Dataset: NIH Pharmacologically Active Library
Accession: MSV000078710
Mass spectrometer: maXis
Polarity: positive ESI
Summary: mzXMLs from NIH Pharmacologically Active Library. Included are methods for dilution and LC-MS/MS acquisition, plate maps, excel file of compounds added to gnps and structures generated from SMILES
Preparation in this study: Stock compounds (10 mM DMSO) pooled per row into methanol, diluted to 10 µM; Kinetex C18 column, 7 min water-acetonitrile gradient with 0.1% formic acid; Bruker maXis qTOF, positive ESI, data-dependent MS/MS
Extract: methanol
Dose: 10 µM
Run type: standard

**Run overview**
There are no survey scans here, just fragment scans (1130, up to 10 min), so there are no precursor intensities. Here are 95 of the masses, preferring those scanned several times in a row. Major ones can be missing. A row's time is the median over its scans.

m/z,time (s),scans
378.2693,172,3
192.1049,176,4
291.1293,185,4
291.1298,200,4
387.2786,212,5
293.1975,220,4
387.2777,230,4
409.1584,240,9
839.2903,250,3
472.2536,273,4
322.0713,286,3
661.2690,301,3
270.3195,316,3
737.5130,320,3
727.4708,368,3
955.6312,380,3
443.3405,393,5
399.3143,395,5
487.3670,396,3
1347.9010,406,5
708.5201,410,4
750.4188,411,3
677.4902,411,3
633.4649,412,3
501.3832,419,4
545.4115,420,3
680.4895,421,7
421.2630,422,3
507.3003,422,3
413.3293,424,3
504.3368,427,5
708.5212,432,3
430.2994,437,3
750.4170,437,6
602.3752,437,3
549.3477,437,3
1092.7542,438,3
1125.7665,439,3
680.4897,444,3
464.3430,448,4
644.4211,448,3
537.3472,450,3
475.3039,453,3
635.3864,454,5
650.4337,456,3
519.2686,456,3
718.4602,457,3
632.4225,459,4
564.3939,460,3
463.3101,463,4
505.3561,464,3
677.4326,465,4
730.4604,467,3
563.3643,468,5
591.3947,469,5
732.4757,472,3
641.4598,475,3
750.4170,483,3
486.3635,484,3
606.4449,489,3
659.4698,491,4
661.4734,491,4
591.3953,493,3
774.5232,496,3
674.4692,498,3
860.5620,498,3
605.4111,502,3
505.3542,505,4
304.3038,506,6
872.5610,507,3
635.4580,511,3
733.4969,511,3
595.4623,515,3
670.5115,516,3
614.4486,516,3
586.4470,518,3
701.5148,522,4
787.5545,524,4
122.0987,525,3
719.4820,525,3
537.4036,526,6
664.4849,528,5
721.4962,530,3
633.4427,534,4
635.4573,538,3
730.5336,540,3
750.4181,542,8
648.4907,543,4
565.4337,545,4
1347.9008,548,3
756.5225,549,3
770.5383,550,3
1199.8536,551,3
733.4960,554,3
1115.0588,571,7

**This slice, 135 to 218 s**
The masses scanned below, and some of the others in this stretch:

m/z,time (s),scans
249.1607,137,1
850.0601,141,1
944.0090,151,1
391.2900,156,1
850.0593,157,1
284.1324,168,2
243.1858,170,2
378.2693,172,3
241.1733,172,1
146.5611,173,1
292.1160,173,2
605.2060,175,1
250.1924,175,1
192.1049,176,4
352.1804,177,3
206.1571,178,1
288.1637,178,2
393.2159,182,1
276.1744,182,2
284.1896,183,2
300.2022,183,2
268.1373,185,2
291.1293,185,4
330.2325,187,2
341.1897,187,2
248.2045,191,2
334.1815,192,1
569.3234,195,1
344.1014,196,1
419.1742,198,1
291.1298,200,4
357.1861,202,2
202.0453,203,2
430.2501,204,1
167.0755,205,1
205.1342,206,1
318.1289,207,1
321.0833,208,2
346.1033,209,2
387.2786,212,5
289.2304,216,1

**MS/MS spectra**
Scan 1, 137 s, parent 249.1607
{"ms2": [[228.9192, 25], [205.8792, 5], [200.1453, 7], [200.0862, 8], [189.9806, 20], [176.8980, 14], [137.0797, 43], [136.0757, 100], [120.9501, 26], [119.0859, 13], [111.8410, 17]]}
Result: Ion formula probably C14H21N2O2+. This ion alone may not settle the call. Much of the strong signal is not assigned to this ion.

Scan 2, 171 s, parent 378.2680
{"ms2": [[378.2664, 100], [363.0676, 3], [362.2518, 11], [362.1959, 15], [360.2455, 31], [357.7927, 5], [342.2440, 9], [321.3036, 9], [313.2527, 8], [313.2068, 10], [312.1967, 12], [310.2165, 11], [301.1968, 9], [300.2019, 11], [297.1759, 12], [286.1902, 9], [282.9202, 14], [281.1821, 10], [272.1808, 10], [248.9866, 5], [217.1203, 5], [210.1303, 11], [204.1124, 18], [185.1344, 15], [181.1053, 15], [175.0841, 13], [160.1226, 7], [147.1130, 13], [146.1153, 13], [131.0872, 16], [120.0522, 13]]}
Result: Ion formula probably C22H36NO4+. A better scan would help confirm this. Much of the strong signal is not assigned to this ion.

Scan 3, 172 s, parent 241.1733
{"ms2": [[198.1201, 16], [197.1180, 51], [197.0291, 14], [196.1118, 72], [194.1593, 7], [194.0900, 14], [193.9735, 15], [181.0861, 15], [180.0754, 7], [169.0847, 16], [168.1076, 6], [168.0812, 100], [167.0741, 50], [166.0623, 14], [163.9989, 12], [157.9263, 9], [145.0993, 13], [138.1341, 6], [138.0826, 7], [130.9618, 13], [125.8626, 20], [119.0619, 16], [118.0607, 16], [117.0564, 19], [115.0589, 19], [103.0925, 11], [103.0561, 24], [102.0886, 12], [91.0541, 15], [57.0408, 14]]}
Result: Tentatively pheniramine, CN(C)CCC(c1ccccc1)c1ccccn1 (C16H20N2, [M+H]+).
Assigned peaks:
  91.0541 C7H7+
  119.0619 C7H7N2+
  145.0993 C11H13+ loss of C5H8N2
  168.0812 C12H10N+ loss of C4H11N
  196.1118 C14H14N+ loss of C2H7N
Possible structures for C16H20N2 [M+H]+ (probability):
  pheniramine, CN(C)CCC(c1ccccc1)c1ccccn1 56%
  not listed 44%

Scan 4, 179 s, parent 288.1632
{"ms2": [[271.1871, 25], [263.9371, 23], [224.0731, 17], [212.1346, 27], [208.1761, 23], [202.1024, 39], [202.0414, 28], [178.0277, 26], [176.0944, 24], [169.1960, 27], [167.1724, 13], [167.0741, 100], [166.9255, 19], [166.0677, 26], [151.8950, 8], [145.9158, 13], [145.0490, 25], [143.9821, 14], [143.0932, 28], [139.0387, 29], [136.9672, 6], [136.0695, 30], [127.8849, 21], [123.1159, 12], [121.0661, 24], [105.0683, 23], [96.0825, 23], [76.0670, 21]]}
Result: Ion formula probably C17H22NO3+. A better scan would help confirm this. Much of the strong signal is not assigned to this ion.

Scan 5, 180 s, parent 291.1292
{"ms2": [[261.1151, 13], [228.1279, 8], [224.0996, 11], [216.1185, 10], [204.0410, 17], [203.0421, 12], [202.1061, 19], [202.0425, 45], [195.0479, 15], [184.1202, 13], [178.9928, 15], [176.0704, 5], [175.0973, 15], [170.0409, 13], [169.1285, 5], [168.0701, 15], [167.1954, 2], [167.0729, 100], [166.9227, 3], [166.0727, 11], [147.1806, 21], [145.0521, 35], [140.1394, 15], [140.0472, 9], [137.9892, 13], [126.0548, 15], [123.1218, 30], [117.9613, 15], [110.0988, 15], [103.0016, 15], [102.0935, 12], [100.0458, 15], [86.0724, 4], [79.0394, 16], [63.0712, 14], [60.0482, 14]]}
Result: Tentatively carbinoxamine, CN(C)CCOC(c1ccc(Cl)cc1)c1ccccn1 (C16H19ClN2O, [M+H]+). Much of the strong signal is not assigned to this ion.

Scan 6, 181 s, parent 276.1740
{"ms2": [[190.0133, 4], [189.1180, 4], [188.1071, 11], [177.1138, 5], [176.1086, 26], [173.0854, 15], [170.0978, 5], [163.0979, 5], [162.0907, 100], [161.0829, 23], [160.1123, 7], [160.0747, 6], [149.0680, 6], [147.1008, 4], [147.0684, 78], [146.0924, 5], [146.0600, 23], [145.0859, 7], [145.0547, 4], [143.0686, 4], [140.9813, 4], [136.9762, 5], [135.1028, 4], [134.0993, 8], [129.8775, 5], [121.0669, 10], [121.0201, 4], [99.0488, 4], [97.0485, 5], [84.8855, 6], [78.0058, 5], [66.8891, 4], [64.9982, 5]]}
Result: Tentatively Physostigmine, CNC(=O)Oc1ccc2c(c1)C1(C)CCN(C)C1N2C or a related isomer (C15H21N3O2, [M+H]+). A better scan would help confirm this.
Assigned peaks:
  146.0600 C9H8NO+
  146.0924 C5H12N3O2+
  160.0747 C10H10NO+
  160.1123 C11H14N+
  162.0907 C10H12NO+
  170.0978 C12H12N+
  188.1071 C12H14NO+ loss of C3H8N2O
Possible structures for C15H21N3O2 [M+H]+ (probability):
  Physostigmine, CNC(=O)Oc1ccc2c(c1)C1(C)CCN(C)C1N2C 37%
  not listed 63%

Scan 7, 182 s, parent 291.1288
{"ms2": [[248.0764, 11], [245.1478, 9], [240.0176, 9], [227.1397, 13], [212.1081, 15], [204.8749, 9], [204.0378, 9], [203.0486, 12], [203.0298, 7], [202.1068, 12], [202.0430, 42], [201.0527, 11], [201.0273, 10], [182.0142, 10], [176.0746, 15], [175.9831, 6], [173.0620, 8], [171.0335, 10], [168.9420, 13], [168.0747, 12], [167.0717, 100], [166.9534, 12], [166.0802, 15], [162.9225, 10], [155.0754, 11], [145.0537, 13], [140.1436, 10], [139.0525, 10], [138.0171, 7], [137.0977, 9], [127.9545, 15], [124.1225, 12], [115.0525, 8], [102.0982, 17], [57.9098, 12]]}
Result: Tentatively carbinoxamine, CN(C)CCOC(c1ccc(Cl)cc1)c1ccccn1 (C16H19ClN2O, [M+H]+).
Assigned peaks:
  115.0525 C9H7+
  139.0525 C11H7+
  145.0537 C6H10ClN2+
  202.0430 C12H9ClN+ loss of C4H11NO
  212.1081 C14H14NO+ loss of C2H6ClN
  227.1397 C16H19O+ loss of HClN2
Possible structures for C16H19ClN2O [M+H]+ (probability):
  carbinoxamine, CN(C)CCOC(c1ccc(Cl)cc1)c1ccccn1 56%
  not listed 44%

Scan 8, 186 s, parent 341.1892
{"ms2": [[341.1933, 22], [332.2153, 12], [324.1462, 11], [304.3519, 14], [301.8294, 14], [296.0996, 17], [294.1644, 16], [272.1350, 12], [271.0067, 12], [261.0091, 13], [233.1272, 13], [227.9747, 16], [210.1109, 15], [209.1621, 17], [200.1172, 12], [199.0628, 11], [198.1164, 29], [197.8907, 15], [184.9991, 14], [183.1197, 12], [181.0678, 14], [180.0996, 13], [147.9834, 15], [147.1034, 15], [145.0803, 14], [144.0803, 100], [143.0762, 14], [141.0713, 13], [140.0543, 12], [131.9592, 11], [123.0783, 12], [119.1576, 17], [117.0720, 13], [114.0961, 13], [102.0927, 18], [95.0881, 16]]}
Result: [M+H]+ of C20H24N2O3; probably Yohimbic Acid, O=C(O)C1C(O)CCC2CN3CCc4c([nH]c5ccccc45)C3CC21 or a near isomer.

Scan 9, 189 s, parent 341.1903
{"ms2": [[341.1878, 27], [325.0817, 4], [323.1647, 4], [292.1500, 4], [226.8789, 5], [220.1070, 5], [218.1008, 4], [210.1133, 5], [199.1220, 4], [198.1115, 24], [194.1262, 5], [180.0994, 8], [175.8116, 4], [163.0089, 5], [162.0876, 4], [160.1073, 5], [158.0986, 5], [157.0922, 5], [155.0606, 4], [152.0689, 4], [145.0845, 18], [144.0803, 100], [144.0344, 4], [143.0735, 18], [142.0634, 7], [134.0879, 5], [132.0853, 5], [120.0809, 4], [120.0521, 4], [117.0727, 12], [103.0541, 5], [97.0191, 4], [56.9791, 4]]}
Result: Tentatively Yohimbic Acid, O=C(O)C1C(O)CCC2CN3CCc4c([nH]c5ccccc45)C3CC21 (C20H24N2O3, [M+H]+).
Assigned peaks:
  103.0541 C8H7+
  120.0809 C8H10N+
  142.0634 C10H8N+
  144.0803 C10H10N+
  152.0689 C8H10NO2+
  155.0606 C10H7N2+
  180.0994 C10H14NO2+
  198.1115 C10H16NO3+
  199.1220 C13H15N2+
  210.1133 C11H16NO3+
  341.1878 precursor
Possible structures for C20H24N2O3 [M+H]+ (probability):
  Yohimbic Acid, O=C(O)C1C(O)CCC2CN3CCc4c([nH]c5ccccc45)C3CC21 56%
  not listed 44%

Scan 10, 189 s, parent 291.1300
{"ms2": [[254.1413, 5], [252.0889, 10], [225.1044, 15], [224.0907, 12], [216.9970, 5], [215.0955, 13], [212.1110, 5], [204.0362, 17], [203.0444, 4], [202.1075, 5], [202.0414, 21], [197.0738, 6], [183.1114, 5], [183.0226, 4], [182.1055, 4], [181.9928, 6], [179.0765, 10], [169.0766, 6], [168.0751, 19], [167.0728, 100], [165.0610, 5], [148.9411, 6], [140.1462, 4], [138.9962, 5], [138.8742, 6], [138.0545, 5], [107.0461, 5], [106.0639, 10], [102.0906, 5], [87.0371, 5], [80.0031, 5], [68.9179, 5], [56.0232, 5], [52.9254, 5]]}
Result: Tentatively carbinoxamine, CN(C)CCOC(c1ccc(Cl)cc1)c1ccccn1 (C16H19ClN2O, [M+H]+).
Assigned peaks:
  102.0906 C5H12NO+
  106.0639 C7H8N+
  197.0738 C11H14ClO+ loss of C5H6N2
  202.0414 C12H9ClN+ loss of C4H11NO
  215.0955 C10H16ClN2O+ loss of C6H4
  225.1044 C13H18ClO+ loss of C3H2N2
Possible structures for C16H19ClN2O [M+H]+ (probability):
  carbinoxamine, CN(C)CCOC(c1ccc(Cl)cc1)c1ccccn1 56%
  not listed 44%

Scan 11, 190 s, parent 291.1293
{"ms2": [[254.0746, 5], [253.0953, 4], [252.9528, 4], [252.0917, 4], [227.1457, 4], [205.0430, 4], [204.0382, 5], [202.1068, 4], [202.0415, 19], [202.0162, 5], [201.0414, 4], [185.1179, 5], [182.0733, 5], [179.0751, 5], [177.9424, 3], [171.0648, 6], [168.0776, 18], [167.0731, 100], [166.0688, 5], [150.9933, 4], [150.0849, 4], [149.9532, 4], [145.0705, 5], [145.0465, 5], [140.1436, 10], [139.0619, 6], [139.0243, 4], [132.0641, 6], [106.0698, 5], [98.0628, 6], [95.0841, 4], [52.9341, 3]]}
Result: Tentatively carbinoxamine, CN(C)CCOC(c1ccc(Cl)cc1)c1ccccn1 (C16H19ClN2O, [M+H]+). A better scan would help confirm this.
Assigned peaks:
  95.0841 C7H11+
  139.0619 C4H12ClN2O+
  182.0733 C10H13ClN+
  202.0415 C12H9ClN+ loss of C4H11NO
Possible structures for C16H19ClN2O [M+H]+ (probability):
  carbinoxamine, CN(C)CCOC(c1ccc(Cl)cc1)c1ccccn1 69%
  not listed 31%

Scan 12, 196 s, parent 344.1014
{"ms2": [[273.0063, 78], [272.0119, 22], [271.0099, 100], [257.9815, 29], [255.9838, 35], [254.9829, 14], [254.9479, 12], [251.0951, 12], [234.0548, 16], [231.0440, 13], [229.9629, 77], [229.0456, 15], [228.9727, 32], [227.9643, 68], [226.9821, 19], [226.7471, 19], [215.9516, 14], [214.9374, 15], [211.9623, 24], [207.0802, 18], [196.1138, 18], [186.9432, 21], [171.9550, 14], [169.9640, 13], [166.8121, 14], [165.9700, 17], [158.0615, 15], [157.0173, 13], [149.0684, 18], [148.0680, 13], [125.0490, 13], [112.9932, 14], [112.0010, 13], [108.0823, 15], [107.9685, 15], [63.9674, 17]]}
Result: Tentatively bromopride, CCN(CC)CCNC(=O)c1cc(Br)c(N)cc1OC (C14H22BrN3O2, [M+H]+). Much of the strong signal is not assigned to this ion.

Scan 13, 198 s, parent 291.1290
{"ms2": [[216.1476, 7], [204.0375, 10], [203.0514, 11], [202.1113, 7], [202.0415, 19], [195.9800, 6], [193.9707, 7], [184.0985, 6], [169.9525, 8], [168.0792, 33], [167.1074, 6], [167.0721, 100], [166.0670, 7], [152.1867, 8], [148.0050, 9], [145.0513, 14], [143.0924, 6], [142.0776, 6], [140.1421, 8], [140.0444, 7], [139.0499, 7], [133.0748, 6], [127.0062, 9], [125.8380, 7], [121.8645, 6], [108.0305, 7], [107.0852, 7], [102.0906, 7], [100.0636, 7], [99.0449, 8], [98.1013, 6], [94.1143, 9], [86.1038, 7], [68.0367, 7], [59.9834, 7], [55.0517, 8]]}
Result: [M+H]+ of C16H19ClN2O, probably carbinoxamine, CN(C)CCOC(c1ccc(Cl)cc1)c1ccccn1.
Assigned peaks:
  102.0906 C5H12NO+
  107.0852 C8H11+
  127.0062 C5H4ClN2+
  133.0748 C8H9N2+
  145.0513 C6H10ClN2+
  168.0792 C12H10N+
  202.0415 C12H9ClN+ (piece *C(c1ccc(Cl)cc1)c1ccccn1)
Possible structures for C16H19ClN2O [M+H]+ (probability):
  carbinoxamine, CN(C)CCOC(c1ccc(Cl)cc1)c1ccccn1 79%
  not listed 21%

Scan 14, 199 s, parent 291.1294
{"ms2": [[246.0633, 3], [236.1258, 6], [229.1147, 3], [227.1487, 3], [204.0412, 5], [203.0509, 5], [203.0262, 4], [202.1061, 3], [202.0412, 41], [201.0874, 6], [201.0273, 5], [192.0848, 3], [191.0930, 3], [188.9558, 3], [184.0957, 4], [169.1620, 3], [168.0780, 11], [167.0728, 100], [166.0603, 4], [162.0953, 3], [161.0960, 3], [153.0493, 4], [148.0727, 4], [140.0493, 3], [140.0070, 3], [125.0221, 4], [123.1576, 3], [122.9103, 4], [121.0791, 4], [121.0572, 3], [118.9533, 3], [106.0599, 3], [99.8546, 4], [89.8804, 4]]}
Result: [M+H]+ of C16H19ClN2O, probably carbinoxamine, CN(C)CCOC(c1ccc(Cl)cc1)c1ccccn1. A better scan would help confirm this.
Assigned peaks:
  202.0412 C12H9ClN+ (piece *C(c1ccc(Cl)cc1)c1ccccn1)
Possible structures for C16H19ClN2O [M+H]+ (probability):
  carbinoxamine, CN(C)CCOC(c1ccc(Cl)cc1)c1ccccn1 74%
  not listed 26%

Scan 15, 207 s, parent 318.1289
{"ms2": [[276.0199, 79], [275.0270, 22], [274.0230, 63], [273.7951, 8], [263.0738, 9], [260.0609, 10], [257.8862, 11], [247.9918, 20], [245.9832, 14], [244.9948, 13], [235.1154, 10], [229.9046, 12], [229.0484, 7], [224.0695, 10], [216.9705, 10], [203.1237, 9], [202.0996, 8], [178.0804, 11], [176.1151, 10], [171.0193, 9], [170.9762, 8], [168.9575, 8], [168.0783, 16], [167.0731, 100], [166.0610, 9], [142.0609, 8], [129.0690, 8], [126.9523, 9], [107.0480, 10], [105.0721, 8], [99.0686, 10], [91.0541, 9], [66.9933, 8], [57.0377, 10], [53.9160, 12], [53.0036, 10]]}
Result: Ion formula probably C19H21NNaS+. This ion alone may not settle the call. Much of the strong signal is not assigned to this ion.

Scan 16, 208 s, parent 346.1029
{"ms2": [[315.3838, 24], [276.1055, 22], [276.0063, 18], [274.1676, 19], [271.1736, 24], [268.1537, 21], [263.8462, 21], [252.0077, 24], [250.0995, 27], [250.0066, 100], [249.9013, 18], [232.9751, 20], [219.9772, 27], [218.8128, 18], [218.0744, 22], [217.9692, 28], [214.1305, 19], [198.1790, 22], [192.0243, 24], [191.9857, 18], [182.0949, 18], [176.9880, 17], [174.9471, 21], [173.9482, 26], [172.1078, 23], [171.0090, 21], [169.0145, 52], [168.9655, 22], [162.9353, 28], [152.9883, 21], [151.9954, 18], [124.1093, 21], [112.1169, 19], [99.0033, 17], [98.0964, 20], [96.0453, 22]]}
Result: Best structure, with high confidence: clopamide, CC1CCCC(C)N1NC(=O)c1ccc(Cl)c(S(N)(=O)=O)c1 (C14H20ClN3O3S, [M+H]+).
Assigned peaks:
  96.0453 C5H6NO+
  98.0964 C6H12N+
  152.9883 C3H6ClN2OS+
  162.9353 C3ClN2O2S+
  169.0145 C7H6ClN2O+
  172.1078 C7H14N3O2+
  176.9880 C5H6ClN2OS+
  191.9857 C6H7ClNO2S+ (piece *c1ccc(Cl)c(S(N)(=O)=O)c1)
  192.0243 C7H11ClNOS+
  217.9692 C7H5ClNO3S+ (piece *C(=O)c1ccc(Cl)c(S(N)(=O)=O)c1)
  232.9751 C7H6ClN2O3S+ (piece *NC(=O)c1ccc(Cl)c(S(N)(=O)=O)c1)
Possible structures for C14H20ClN3O3S [M+H]+ (probability):
  clopamide, CC1CCCC(C)N1NC(=O)c1ccc(Cl)c(S(N)(=O)=O)c1 100%
  not listed 0%

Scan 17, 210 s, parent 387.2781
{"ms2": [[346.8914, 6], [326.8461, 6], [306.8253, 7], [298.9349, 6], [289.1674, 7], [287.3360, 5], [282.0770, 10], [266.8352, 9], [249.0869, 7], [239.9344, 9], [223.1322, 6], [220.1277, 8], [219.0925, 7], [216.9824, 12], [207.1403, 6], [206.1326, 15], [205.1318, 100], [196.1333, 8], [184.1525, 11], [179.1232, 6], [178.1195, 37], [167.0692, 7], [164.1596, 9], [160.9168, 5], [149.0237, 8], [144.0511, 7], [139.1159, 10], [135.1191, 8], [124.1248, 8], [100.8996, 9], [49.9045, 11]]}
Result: Composition C20H36N4NaO2+; not identified further. A better scan would help confirm this.
Assigned peaks:
  144.0511 C6H7N3Na+
  178.1195 C9H17NNaO+
  196.1333 C11H18NO2+

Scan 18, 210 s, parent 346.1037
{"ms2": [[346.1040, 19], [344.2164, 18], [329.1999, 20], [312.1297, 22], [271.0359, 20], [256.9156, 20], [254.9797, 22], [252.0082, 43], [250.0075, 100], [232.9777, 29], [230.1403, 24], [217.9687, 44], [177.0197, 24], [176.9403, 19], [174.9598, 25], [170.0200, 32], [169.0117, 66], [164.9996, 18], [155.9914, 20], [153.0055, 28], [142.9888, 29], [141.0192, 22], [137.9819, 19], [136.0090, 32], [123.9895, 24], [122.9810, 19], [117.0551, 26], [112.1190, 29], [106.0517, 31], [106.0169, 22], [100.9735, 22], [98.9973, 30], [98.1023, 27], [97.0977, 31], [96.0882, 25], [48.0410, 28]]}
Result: Tentatively clopamide, CC1CCCC(C)N1NC(=O)c1ccc(Cl)c(S(N)(=O)=O)c1 (C14H20ClN3O3S, [M+H]+).
Assigned peaks:
  117.0551 C5H9O3+
  153.0055 C3H6ClN2O3+
  164.9996 C8H5O2S+
  174.9598 C6H4ClO2S+
  176.9403 C5H2ClO3S+
  217.9687 C7H5ClNO3S+
  230.1403 C11H21ClN3+
  232.9777 C7H6ClN2O3S+
  250.0075 C12H9ClNOS+
Possible structures for C14H20ClN3O3S [M+H]+ (probability):
  clopamide, CC1CCCC(C)N1NC(=O)c1ccc(Cl)c(S(N)(=O)=O)c1 56%
  not listed 44%

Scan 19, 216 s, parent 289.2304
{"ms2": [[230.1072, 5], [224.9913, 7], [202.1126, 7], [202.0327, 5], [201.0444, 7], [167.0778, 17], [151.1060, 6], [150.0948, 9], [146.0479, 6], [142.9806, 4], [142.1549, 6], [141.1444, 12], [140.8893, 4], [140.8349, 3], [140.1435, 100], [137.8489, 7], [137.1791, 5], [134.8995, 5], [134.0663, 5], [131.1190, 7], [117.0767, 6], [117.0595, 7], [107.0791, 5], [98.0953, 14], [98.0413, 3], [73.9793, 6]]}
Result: Tentatively Bupivacaine, CCCCN1CCCCC1C(=O)Nc1c(C)cccc1C (C18H28N2O, [M+H]+). Likely class: Carboxylic acids and derivatives.
Assigned peaks:
  98.0953 C6H12N+
  131.1190 C6H15N2O+
  140.1435 C9H18N+
Possible structures for C18H28N2O [M+H]+ (probability):
  Bupivacaine, CCCCN1CCCCC1C(=O)Nc1c(C)cccc1C 56%
  not listed 44%

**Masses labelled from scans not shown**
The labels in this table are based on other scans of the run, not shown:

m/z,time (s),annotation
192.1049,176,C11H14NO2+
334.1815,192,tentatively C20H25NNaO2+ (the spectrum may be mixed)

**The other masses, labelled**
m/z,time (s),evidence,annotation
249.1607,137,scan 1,tentatively C14H21N2O2+ (the spectrum may be mixed)
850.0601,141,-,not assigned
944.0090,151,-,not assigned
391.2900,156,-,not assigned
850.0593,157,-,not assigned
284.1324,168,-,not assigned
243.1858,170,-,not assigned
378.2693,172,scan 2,tentatively C22H36NO4+ (the spectrum may be mixed)
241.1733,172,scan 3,"tentatively pheniramine, C16H20N2 [M+H]+"
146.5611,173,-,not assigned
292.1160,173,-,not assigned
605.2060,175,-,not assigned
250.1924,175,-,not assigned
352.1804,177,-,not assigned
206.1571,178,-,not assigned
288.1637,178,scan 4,tentatively C17H22NO3+ (the spectrum may be mixed)
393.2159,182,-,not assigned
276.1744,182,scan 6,"tentatively Physostigmine or an isomer, C15H21N3O2 [M+H]+"
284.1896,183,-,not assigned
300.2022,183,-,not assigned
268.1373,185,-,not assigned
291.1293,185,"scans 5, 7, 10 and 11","tentatively carbinoxamine, C16H19ClN2O [M+H]+ (the spectrum may be mixed)"
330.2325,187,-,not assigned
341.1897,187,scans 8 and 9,"likely Yohimbic Acid or an isomer, C20H24N2O3 [M+H]+"
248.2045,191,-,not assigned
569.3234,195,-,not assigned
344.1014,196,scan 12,"tentatively bromopride, C14H22BrN3O2 [M+H]+ (the spectrum may be mixed)"
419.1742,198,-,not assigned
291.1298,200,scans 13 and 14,"likely carbinoxamine, C16H19ClN2O [M+H]+"
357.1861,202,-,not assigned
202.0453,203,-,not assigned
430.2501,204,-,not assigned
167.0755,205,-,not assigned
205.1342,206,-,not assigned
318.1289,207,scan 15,tentatively C19H21NNaS+ (the spectrum may be mixed)
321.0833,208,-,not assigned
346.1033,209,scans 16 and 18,"clopamide, C14H20ClN3O3S [M+H]+"
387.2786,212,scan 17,probably C20H36N4NaO2+
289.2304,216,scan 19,"tentatively Bupivacaine, C18H28N2O [M+H]+"